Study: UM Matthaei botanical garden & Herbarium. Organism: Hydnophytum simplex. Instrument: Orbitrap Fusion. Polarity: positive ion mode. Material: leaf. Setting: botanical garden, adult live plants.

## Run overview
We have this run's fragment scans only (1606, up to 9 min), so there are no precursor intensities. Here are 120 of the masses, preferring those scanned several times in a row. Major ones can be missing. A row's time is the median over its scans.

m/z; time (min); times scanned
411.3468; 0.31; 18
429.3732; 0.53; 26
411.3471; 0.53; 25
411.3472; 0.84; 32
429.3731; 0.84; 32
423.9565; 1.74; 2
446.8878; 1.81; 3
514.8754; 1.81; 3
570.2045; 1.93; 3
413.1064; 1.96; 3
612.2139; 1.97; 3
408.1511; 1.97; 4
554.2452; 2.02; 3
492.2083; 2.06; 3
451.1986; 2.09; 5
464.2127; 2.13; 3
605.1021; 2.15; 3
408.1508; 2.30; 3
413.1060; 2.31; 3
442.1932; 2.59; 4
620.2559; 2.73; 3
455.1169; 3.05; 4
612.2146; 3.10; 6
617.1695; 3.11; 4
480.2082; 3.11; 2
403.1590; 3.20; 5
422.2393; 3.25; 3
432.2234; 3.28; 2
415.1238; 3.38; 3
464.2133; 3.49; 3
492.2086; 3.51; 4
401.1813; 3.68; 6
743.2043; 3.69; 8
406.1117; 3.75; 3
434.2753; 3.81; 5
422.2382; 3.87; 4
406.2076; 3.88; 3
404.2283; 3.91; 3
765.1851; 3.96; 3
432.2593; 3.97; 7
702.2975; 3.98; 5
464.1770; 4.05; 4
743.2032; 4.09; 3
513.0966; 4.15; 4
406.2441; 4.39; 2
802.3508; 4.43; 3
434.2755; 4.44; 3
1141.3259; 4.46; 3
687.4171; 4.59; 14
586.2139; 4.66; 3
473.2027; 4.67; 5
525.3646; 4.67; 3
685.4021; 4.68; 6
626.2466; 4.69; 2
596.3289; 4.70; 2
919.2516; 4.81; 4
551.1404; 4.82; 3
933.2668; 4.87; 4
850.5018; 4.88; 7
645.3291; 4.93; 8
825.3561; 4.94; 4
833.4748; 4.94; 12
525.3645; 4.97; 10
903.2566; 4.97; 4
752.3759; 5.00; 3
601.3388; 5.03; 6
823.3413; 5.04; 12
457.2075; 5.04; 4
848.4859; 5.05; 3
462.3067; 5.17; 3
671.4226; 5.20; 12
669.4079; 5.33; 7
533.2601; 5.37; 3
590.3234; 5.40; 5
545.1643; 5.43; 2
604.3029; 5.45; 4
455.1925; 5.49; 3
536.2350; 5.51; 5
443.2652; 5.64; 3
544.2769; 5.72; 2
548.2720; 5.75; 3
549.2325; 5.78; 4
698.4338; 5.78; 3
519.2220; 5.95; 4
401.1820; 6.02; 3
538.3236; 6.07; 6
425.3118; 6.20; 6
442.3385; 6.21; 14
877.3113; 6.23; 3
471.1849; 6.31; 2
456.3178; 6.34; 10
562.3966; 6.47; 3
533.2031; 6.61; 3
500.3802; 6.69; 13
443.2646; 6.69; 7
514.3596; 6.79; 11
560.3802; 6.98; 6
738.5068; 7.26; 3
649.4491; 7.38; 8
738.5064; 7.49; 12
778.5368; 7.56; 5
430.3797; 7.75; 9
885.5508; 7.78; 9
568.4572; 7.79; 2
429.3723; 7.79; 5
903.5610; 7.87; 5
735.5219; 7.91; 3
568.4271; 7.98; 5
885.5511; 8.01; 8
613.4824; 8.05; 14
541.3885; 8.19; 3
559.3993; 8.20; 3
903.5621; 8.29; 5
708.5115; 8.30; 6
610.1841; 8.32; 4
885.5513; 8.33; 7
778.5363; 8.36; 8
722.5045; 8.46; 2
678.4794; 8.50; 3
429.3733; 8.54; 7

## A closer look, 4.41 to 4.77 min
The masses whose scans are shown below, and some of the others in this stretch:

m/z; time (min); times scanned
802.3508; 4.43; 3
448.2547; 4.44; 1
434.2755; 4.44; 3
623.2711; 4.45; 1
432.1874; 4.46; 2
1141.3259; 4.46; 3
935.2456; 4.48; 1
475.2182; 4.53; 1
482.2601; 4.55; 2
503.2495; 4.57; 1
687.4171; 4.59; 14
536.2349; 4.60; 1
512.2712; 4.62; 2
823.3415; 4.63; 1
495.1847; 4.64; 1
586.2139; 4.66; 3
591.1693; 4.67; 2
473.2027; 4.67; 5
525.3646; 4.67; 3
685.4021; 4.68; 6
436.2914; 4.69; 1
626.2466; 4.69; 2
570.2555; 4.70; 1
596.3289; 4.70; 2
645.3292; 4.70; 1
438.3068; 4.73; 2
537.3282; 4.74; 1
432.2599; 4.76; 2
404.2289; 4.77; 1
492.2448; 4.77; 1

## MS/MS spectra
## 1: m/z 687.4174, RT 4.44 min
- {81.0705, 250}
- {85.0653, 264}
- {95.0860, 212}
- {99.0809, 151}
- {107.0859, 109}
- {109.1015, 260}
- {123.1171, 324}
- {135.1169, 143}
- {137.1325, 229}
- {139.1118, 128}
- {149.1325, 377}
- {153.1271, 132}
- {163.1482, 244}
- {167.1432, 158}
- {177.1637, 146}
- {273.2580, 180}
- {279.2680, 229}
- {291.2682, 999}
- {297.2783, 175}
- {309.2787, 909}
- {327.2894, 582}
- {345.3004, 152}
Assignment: Best ion formula, uncertain: C32H63O15+.
Assigned peaks:
81.0705 C6H9+
85.0653 C5H9O+
95.0860 C7H11+
99.0809 C6H11O+
107.0859 C8H11+
109.1015 C8H13+
123.1171 C9H15+
135.1169 C10H15+
137.1325 C10H17+
139.1118 C9H15O+
149.1325 C11H17+
153.1271 C10H17O+
163.1482 C12H19+
167.1432 C11H19O+
177.1637 C13H21+
273.2580 C20H33+
279.2680 C19H35O+
291.2682 C20H35O+
297.2783 C19H37O2+
309.2787 C20H37O2+
327.2894 C20H39O3+
345.3004 C20H41O4+

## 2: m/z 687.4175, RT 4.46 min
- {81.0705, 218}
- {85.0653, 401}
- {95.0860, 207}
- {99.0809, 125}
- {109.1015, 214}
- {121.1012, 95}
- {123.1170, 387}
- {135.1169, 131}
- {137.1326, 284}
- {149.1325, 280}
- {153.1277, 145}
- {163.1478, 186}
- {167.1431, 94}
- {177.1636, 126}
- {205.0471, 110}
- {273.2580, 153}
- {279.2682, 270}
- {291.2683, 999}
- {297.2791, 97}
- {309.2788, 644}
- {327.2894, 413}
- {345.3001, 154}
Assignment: Best ion formula, uncertain: C32H63O15+.
Assigned peaks:
81.0705 C6H9+
85.0653 C5H9O+
95.0860 C7H11+
99.0809 C6H11O+
109.1015 C8H13+
121.1012 C9H13+
123.1170 C9H15+
135.1169 C10H15+
137.1326 C10H17+
149.1325 C11H17+
153.1277 C10H17O+
163.1478 C12H19+
167.1431 C11H19O+
177.1636 C13H21+
273.2580 C20H33+
279.2682 C19H35O+
291.2683 C20H35O+
297.2791 C19H37O2+
309.2788 C20H37O2+
327.2894 C20H39O3+
345.3001 C20H41O4+

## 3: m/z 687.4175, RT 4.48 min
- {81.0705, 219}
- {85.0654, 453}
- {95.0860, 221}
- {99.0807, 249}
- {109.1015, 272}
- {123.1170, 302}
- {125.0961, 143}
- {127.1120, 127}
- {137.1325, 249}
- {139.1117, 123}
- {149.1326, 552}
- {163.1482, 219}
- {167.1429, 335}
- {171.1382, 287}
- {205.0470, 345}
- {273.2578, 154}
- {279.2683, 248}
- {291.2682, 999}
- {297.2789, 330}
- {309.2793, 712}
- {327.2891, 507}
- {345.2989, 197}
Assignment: Likely formula C32H62O15 ([M+H]+, ion C32H63O15+).
Assigned peaks:
81.0705 C6H9+
85.0654 C5H9O+
95.0860 C7H11+
99.0807 C6H11O+
109.1015 C8H13+
123.1170 C9H15+
125.0961 C8H13O+
127.1120 C8H15O+
137.1325 C10H17+
139.1117 C9H15O+
149.1326 C11H17+
163.1482 C12H19+
167.1429 C11H19O+
171.1382 C10H19O2+
273.2578 C20H33+
279.2683 C19H35O+
291.2682 C20H35O+
297.2789 C19H37O2+
309.2793 C20H37O2+
327.2891 C20H39O3+
345.2989 C20H41O4+

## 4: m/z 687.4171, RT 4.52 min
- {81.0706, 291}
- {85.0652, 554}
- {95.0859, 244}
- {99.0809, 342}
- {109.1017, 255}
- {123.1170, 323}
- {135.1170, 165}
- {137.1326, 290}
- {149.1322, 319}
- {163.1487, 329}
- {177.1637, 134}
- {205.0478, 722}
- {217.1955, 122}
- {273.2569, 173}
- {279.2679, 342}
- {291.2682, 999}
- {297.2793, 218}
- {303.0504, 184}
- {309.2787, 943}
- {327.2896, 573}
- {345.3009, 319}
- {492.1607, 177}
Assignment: Likely formula C32H62O15 ([M+H]+, ion C32H63O15+).
Assigned peaks:
81.0706 C6H9+
85.0652 C5H9O+
95.0859 C7H11+
99.0809 C6H11O+
109.1017 C8H13+
123.1170 C9H15+
135.1170 C10H15+
137.1326 C10H17+
149.1322 C11H17+
163.1487 C12H19+
177.1637 C13H21+
217.1955 C16H25+
273.2569 C20H33+
279.2679 C19H35O+
291.2682 C20H35O+
297.2793 C19H37O2+
303.0504 C15H11O7+
309.2787 C20H37O2+
327.2896 C20H39O3+
345.3009 C20H41O4+

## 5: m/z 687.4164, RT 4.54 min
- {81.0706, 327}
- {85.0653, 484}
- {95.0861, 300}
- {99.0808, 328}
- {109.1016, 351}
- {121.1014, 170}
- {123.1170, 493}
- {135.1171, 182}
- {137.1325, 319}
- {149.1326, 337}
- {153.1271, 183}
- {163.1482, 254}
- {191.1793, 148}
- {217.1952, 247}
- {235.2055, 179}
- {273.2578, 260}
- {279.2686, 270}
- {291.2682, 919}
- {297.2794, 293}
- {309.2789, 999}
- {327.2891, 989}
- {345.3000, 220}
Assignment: Best ion formula, uncertain: C32H63O15+.
Assigned peaks:
81.0706 C6H9+
85.0653 C5H9O+
95.0861 C7H11+
99.0808 C6H11O+
109.1016 C8H13+
121.1014 C9H13+
123.1170 C9H15+
135.1171 C10H15+
137.1325 C10H17+
149.1326 C11H17+
153.1271 C10H17O+
163.1482 C12H19+
191.1793 C14H23+
217.1952 C16H25+
235.2055 C16H27O+
273.2578 C20H33+
279.2686 C19H35O+
291.2682 C20H35O+
297.2794 C19H37O2+
309.2789 C20H37O2+
327.2891 C20H39O3+
345.3000 C20H41O4+

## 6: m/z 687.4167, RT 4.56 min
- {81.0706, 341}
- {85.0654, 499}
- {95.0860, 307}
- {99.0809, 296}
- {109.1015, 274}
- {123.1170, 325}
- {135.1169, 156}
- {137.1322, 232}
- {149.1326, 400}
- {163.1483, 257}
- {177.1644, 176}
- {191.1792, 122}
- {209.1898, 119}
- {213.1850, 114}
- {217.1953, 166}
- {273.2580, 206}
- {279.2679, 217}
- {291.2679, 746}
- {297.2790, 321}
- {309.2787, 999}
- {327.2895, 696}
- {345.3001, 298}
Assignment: Best ion formula, uncertain: C32H63O15+.
Assigned peaks:
81.0706 C6H9+
85.0654 C5H9O+
95.0860 C7H11+
99.0809 C6H11O+
109.1015 C8H13+
123.1170 C9H15+
135.1169 C10H15+
137.1322 C10H17+
149.1326 C11H17+
163.1483 C12H19+
177.1644 C13H21+
191.1792 C14H23+
209.1898 C14H25O+
213.1850 C13H25O2+
217.1953 C16H25+
273.2580 C20H33+
279.2679 C19H35O+
291.2679 C20H35O+
297.2790 C19H37O2+
309.2787 C20H37O2+
327.2895 C20H39O3+
345.3001 C20H41O4+

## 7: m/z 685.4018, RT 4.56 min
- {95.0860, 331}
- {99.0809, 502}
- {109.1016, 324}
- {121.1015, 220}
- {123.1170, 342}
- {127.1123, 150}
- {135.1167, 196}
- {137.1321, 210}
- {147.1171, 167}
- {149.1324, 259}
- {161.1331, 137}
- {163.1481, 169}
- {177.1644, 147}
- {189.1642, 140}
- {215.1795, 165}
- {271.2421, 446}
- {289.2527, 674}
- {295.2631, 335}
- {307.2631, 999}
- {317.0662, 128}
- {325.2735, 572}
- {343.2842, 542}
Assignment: Likely formula C32H60O15 ([M+H]+, ion C32H61O15+).
Assigned peaks:
95.0860 C7H11+
99.0809 C6H11O+
109.1016 C8H13+
121.1015 C9H13+
123.1170 C9H15+
127.1123 C8H15O+
135.1167 C10H15+
137.1321 C10H17+
147.1171 C11H15+
149.1324 C11H17+
161.1331 C12H17+
163.1481 C12H19+
177.1644 C13H21+
189.1642 C14H21+
215.1795 C16H23+
271.2421 C20H31+
289.2527 C20H33O+
295.2631 C19H35O2+
307.2631 C20H35O2+
317.0662 C16H13O7+
325.2735 C20H37O3+
343.2842 C20H39O4+

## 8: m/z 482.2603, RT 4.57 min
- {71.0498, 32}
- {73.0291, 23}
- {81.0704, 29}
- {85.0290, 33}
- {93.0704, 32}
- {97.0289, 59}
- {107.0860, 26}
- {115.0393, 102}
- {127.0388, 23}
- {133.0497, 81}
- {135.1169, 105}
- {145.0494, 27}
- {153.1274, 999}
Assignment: Likely formula C21H36O11 ([M+NH4]+, ion C21H40NO11+).
Possible structures for C21H36O11 [M+NH4]+ (probability):
C=CC1(C)CCC(C(C)(C)OC2OC(COC3OCC(O)(CO)C3O)C(O)C(O)C2O)O1, p=0.13
CC1(C)C2CCC(O)(COC3OC(COC4OCC(O)(CO)C4O)C(O)C(O)C3O)C1C2, p=0.04
CC1(C)OC2(C)CCC1CC2OC1OC(COC2OCC(O)(CO)C2O)C(O)C(O)C1O, p=0.04
Linalool oxide D 3-[apiosyl-(1->6)-glucoside], C=CC1(C)CCC(OC2OC(COC3OCC(O)(CO)C3O)C(O)C(O)C2O)C(C)(C)O1, p=0.04
other, p=0.75
Assigned peaks:
97.0289 C5H5O2+
115.0393 C5H7O3+
133.0497 C5H9O4+
135.1169 C10H15+
153.1274 C10H17O+

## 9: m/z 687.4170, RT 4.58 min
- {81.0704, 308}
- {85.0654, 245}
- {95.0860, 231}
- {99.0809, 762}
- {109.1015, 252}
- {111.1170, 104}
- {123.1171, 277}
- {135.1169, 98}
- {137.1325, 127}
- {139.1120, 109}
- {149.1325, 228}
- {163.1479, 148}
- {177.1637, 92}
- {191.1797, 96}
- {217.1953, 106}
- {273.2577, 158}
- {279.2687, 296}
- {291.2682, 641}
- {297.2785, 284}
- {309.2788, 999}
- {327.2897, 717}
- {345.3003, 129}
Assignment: Best ion formula, uncertain: C32H63O15+.
Assigned peaks:
81.0704 C6H9+
85.0654 C5H9O+
95.0860 C7H11+
99.0809 C6H11O+
109.1015 C8H13+
111.1170 C8H15+
123.1171 C9H15+
135.1169 C10H15+
137.1325 C10H17+
139.1120 C9H15O+
149.1325 C11H17+
163.1479 C12H19+
177.1637 C13H21+
191.1797 C14H23+
217.1953 C16H25+
273.2577 C20H33+
279.2687 C19H35O+
291.2682 C20H35O+
297.2785 C19H37O2+
309.2788 C20H37O2+
327.2897 C20H39O3+
345.3003 C20H41O4+

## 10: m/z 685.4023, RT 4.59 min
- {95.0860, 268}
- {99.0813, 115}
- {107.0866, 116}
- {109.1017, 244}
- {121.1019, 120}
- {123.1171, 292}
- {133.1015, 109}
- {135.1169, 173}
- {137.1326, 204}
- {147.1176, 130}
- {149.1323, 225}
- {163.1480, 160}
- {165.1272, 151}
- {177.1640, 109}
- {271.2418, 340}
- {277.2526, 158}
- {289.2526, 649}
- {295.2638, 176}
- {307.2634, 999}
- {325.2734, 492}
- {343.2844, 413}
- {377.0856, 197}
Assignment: Likely formula C32H60O15 ([M+H]+, ion C32H61O15+).
Assigned peaks:
95.0860 C7H11+
99.0813 C6H11O+
107.0866 C8H11+
109.1017 C8H13+
121.1019 C9H13+
123.1171 C9H15+
133.1015 C10H13+
135.1169 C10H15+
137.1326 C10H17+
147.1176 C11H15+
149.1323 C11H17+
163.1480 C12H19+
165.1272 C11H17O+
177.1640 C13H21+
271.2418 C20H31+
277.2526 C19H33O+
289.2526 C20H33O+
295.2638 C19H35O2+
307.2634 C20H35O2+
325.2734 C20H37O3+
343.2844 C20H39O4+

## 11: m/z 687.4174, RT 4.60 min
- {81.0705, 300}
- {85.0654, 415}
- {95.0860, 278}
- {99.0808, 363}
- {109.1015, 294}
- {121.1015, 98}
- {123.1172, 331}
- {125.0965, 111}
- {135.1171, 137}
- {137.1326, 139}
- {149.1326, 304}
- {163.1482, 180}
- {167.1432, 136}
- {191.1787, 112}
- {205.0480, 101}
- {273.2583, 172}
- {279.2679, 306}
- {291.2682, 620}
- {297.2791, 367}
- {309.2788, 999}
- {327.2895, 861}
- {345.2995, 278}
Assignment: Best ion formula, uncertain: C32H63O15+.
Assigned peaks:
81.0705 C6H9+
85.0654 C5H9O+
95.0860 C7H11+
99.0808 C6H11O+
109.1015 C8H13+
121.1015 C9H13+
123.1172 C9H15+
125.0965 C8H13O+
135.1171 C10H15+
137.1326 C10H17+
149.1326 C11H17+
163.1482 C12H19+
167.1432 C11H19O+
191.1787 C14H23+
273.2583 C20H33+
279.2679 C19H35O+
291.2682 C20H35O+
297.2791 C19H37O2+
309.2788 C20H37O2+
327.2895 C20H39O3+
345.2995 C20H41O4+

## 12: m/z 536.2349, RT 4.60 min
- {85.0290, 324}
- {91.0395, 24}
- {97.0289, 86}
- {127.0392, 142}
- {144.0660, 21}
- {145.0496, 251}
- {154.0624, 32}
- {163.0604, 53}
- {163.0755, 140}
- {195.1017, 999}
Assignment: [M+NH4]+ of C23H34O13; a weak lead is C=CCc1cc(OC)c(OC2OC(COC3OC(CO)C(O)C(O)C3O)C(O)C(O)C2O)c(OC)c1 or something close to it.
Possible structures for C23H34O13 [M+NH4]+ (probability):
C=CCc1cc(OC)c(OC2OC(COC3OC(CO)C(O)C(O)C3O)C(O)C(O)C2O)c(OC)c1, p=0.23
other, p=0.77
Assigned peaks:
85.0290 C4H5O2+
97.0289 C5H5O2+
127.0392 C6H7O3+
145.0496 C6H9O4+
163.0604 C6H11O5+
163.0755 C10H11O2+
195.1017 C11H15O3+

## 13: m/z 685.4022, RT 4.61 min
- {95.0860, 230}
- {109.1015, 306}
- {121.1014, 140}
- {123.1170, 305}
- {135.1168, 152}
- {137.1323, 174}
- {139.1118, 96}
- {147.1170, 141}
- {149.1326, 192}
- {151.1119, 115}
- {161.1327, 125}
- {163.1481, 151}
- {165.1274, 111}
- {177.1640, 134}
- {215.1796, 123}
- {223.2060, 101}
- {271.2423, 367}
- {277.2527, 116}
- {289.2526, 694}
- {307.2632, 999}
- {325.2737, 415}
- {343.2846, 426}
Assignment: Best ion formula, uncertain: C32H61O15+.
Assigned peaks:
95.0860 C7H11+
109.1015 C8H13+
121.1014 C9H13+
123.1170 C9H15+
135.1168 C10H15+
137.1323 C10H17+
139.1118 C9H15O+
147.1170 C11H15+
149.1326 C11H17+
151.1119 C10H15O+
161.1327 C12H17+
163.1481 C12H19+
165.1274 C11H17O+
177.1640 C13H21+
215.1796 C16H23+
223.2060 C15H27O+
271.2423 C20H31+
277.2527 C19H33O+
289.2526 C20H33O+
307.2632 C20H35O2+
325.2737 C20H37O3+
343.2846 C20H39O4+

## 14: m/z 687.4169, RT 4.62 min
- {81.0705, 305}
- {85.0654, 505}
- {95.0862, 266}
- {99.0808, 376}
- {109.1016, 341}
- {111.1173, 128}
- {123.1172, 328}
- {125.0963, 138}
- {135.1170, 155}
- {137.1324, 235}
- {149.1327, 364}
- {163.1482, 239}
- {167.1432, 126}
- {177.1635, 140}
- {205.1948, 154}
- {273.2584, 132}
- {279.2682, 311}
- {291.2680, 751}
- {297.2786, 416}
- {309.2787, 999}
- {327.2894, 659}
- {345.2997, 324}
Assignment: Likely formula C32H62O15 ([M+H]+, ion C32H63O15+).
Assigned peaks:
81.0705 C6H9+
85.0654 C5H9O+
95.0862 C7H11+
99.0808 C6H11O+
109.1016 C8H13+
111.1173 C8H15+
123.1172 C9H15+
125.0963 C8H13O+
135.1170 C10H15+
137.1324 C10H17+
149.1327 C11H17+
163.1482 C12H19+
167.1432 C11H19O+
177.1635 C13H21+
205.1948 C15H25+
273.2584 C20H33+
279.2682 C19H35O+
291.2680 C20H35O+
297.2786 C19H37O2+
309.2787 C20H37O2+
327.2894 C20H39O3+
345.2997 C20H41O4+

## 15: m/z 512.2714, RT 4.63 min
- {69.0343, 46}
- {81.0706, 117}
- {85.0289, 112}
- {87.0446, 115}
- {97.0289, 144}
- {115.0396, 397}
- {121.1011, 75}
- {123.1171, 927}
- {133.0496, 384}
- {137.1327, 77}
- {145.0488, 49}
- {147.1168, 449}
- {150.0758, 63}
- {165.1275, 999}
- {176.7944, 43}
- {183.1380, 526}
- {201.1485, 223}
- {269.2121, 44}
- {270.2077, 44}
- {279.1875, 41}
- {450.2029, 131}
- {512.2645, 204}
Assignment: Likely formula C22H38O12 ([M+NH4]+, ion C22H42NO12+).
Assigned peaks:
69.0343 C4H5O+
81.0706 C6H9+
85.0289 C4H5O2+
87.0446 C4H7O2+
97.0289 C5H5O2+
115.0396 C5H7O3+
121.1011 C9H13+
123.1171 C9H15+
133.0496 C5H9O4+
137.1327 C10H17+
145.0488 C6H9O4+
147.1168 C11H15+
150.0758 C5H12NO4+
165.1275 C11H17O+
183.1380 C11H19O2+
201.1485 C11H21O3+
269.2121 C16H29O3+
270.2077 C15H28NO3+
512.2645 precursor

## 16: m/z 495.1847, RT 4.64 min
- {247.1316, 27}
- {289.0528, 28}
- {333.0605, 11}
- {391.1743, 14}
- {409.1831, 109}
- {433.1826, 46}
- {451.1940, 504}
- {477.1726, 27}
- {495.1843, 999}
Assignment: Likely formula C22H32O11 ([M+Na]+, ion C22H32NaO11+).
Assigned peaks:
247.1316 C13H20NaO3+
289.0528 C9H14NaO9+
409.1831 C19H30NaO8+ (loss of C3H2O3)
433.1826 C21H30NaO8+ (loss of CH2O3)
451.1940 C21H32NaO9+ (loss of CO2)
477.1726 C22H30NaO10+ (loss of H2O)
495.1843 precursor

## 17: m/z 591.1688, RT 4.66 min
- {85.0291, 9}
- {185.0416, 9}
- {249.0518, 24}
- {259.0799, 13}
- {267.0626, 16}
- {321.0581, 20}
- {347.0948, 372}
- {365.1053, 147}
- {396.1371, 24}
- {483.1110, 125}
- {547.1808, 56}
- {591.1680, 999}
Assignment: Likely formula C26H32O14 ([M+Na]+, ion C26H32NaO14+).
Possible structures for C26H32O14 [M+Na]+ (probability):
O=C(OCc1ccccc1)c1c(O)cccc1OC1OC(COC2OC(CO)C(O)C(O)C2O)C(O)C(O)C1O (in silico), p=0.13
other, p=0.87
Assigned peaks:
249.0518 C14H10NaO3+
267.0626 C14H12NaO4+
321.0581 C13H14NaO8+
347.0948 C12H20NaO10+
365.1053 C12H22NaO11+
483.1110 C19H24NaO13+
547.1808 C25H32NaO12+ (loss of CO2)
591.1680 precursor

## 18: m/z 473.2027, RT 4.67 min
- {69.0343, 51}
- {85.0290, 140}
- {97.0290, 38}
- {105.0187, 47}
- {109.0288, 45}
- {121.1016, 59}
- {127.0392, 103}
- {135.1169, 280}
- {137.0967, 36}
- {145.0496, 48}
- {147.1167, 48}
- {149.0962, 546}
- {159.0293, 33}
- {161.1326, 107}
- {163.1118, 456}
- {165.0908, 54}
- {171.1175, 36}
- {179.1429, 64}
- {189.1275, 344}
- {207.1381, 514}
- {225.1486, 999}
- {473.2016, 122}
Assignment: Appears at about the same time as scan 16, and the two masses fit one molecule, C22H32O11, as [M+Na]+ there and [M+H]+ here. So this ion is probably C22H33O11+.
Assigned peaks:
69.0343 C4H5O+
85.0290 C4H5O2+
105.0187 C3H5O4+
109.0288 C6H5O2+
121.1016 C9H13+
127.0392 C6H7O3+
135.1169 C10H15+
145.0496 C6H9O4+
147.1167 C11H15+
149.0962 C10H13O+
161.1326 C12H17+
163.1118 C11H15O+
165.0908 C10H13O2+
179.1429 C12H19O+
189.1275 C13H17O+
207.1381 C13H19O2+
225.1486 C13H21O3+
473.2016 precursor

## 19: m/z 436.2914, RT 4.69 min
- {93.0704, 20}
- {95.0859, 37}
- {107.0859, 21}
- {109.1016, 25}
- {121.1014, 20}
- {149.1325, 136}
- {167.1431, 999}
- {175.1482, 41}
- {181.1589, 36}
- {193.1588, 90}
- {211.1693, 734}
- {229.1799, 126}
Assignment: Best ion formula, uncertain: C21H42NO8+. Another ion of the same compound would help confirm this.
Assigned peaks:
149.1325 C11H17+
167.1431 C11H19O+
175.1482 C13H19+
193.1588 C13H21O+
211.1693 C13H23O2+
229.1799 C13H25O3+

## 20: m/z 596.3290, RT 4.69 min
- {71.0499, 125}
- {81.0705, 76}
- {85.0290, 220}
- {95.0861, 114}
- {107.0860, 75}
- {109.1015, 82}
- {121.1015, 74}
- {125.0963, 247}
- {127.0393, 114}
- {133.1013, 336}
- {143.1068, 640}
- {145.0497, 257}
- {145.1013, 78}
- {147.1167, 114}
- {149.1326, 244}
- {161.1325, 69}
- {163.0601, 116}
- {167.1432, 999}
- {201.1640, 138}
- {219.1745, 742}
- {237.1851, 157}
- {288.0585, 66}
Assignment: Likely formula C27H46O13 ([M+NH4]+, ion C27H50NO13+).
Assigned peaks:
71.0499 C4H7O+
81.0705 C6H9+
85.0290 C4H5O2+
95.0861 C7H11+
107.0860 C8H11+
109.1015 C8H13+
121.1015 C9H13+
125.0963 C8H13O+
127.0393 C6H7O3+
133.1013 C10H13+
143.1068 C8H15O2+
145.0497 C6H9O4+
145.1013 C11H13+
147.1167 C11H15+
149.1326 C11H17+
161.1325 C12H17+
163.0601 C6H11O5+
167.1432 C11H19O+
201.1640 C15H21+
219.1745 C15H23O+
237.1851 C15H25O2+

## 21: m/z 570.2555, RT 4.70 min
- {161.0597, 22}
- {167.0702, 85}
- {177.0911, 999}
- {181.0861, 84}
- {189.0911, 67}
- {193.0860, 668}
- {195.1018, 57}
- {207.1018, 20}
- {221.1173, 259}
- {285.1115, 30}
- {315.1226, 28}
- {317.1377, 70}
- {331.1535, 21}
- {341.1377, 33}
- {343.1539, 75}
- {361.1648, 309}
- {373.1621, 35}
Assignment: [M+NH4]+ of C27H36O12; a weak lead is COc1cc(C2Oc3c(OC)cc(CCCO)cc3C2COC2OC(CO)C(O)C(O)C2O)cc(OC)c1O or something close to it.
Possible structures for C27H36O12 [M+NH4]+ (probability):
COc1cc(C2Oc3c(OC)cc(CCCO)cc3C2COC2OC(CO)C(O)C(O)C2O)cc(OC)c1O, p=0.25
other, p=0.75
Assigned peaks:
167.0702 C9H11O3+
177.0911 C11H13O2+
181.0861 C10H13O3+
189.0911 C12H13O2+
193.0860 C11H13O3+
195.1018 C11H15O3+
221.1173 C13H17O3+
317.1377 C18H21O5+
343.1539 C20H23O5+
361.1648 C20H25O6+

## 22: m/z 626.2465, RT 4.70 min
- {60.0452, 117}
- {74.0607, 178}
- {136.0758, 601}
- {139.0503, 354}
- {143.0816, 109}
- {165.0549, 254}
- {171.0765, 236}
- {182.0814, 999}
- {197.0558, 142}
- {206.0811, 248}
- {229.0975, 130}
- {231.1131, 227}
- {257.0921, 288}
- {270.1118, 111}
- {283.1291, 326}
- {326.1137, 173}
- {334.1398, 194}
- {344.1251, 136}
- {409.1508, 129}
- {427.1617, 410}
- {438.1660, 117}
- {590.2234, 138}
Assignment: Composition C30H36N5O10+; not identified further.
Assigned peaks:
60.0452 C2H6NO+
74.0607 C3H8NO+
136.0758 C8H10NO+
139.0503 C6H7N2O2+
143.0816 C6H11N2O2+
165.0549 C9H9O3+
171.0765 C7H11N2O3+
182.0814 C9H12NO3+
197.0558 C8H9N2O4+
206.0811 C11H12NO3+
229.0975 C13H13N2O2+
231.1131 C13H15N2O2+
257.0921 C14H13N2O3+
270.1118 C16H16NO3+
283.1291 C13H19N2O5+
326.1137 C17H16N3O4+
334.1398 C16H20N3O5+
344.1251 C17H18N3O5+
438.1660 C23H24N3O6+
590.2234 C30H32N5O8+ (loss of 2 H2O)

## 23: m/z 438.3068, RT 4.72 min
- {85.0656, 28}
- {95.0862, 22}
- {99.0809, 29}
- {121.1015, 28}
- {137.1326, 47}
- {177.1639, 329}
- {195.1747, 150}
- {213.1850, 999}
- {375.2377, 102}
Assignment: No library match. Formula candidates: C21H44NO8+, score 0.90. If right, neutral C21H40O8, [M+NH4]+. Assuming C21H44NO8+: assigned ions: 375.2377 C19H35O7+, 213.1850 C13H25O2+, 195.1747 C13H23O+, 177.1639 C13H21+, 137.1326 C10H17+.

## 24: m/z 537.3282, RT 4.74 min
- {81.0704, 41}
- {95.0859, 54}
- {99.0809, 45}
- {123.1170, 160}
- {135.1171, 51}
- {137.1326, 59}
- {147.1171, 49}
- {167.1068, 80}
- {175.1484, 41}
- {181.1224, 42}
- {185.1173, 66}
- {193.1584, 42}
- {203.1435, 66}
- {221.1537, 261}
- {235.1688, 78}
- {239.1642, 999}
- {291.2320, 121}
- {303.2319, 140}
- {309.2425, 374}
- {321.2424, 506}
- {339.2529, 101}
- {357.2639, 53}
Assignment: Best ion formula, uncertain: C26H49O11+.
Assigned peaks:
81.0704 C6H9+
95.0859 C7H11+
99.0809 C6H11O+
123.1170 C9H15+
135.1171 C10H15+
137.1326 C10H17+
147.1171 C11H15+
167.1068 C10H15O2+
175.1484 C13H19+
181.1224 C11H17O2+
185.1173 C10H17O3+
193.1584 C13H21O+
203.1435 C14H19O+
221.1537 C14H21O2+
235.1688 C15H23O2+
239.1642 C14H23O3+
291.2320 C19H31O2+
309.2425 C19H33O3+
339.2529 C20H35O4+
357.2639 C20H37O5+

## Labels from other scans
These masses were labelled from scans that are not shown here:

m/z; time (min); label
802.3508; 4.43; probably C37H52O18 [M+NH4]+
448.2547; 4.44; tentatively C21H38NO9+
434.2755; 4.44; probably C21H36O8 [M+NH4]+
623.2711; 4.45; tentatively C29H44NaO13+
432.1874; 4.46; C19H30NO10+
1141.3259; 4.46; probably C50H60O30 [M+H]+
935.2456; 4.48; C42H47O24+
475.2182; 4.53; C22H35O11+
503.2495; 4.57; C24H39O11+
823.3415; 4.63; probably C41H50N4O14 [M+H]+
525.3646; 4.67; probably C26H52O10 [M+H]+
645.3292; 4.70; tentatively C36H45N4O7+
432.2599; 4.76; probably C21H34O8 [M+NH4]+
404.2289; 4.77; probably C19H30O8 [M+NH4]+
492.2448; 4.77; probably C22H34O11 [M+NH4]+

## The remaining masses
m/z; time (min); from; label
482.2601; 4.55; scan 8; probably C21H36O11 [M+NH4]+
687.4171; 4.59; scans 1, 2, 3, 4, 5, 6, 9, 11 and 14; probably C32H62O15 [M+H]+
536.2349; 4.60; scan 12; tentatively C=CCc1cc(OC)c(OC2OC(COC3OC(CO)C(O)C(O)C3O)C(O)C(O)C2O)c(OC)c1 or an isomer, C23H34O13 [M+NH4]+
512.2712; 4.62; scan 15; probably C22H38O12 [M+NH4]+
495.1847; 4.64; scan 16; probably C22H32O11 [M+Na]+
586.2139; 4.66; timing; probably [M+NH4]+ of the molecule that gives 591.1693 (C26H32O14)
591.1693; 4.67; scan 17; probably C26H32O14 [M+Na]+
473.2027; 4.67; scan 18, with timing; probably [M+H]+ of the molecule that gives 495.1847 (C22H32O11)
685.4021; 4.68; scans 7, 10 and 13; probably C32H60O15 [M+H]+
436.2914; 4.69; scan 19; tentatively C21H42NO8+
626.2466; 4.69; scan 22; C30H36N5O10+
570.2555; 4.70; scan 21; tentatively COc1cc(C2Oc3c(OC)cc(CCCO)cc3C2COC2OC(CO)C(O)C(O)C2O)cc(OC)c1O or an isomer, C27H36O12 [M+NH4]+
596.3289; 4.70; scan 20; probably C27H46O13 [M+NH4]+
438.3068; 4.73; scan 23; unknown
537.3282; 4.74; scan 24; tentatively C26H49O11+

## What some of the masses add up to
- At 4.64 min, 2 masses probably come from one molecule, C22H32O11: 495.1847 [M+Na]+ and 473.2027 [M+H]+.
- At 4.67 min, 2 masses probably come from one molecule, C26H32O14: 591.1693 [M+Na]+ and 586.2139 [M+NH4]+.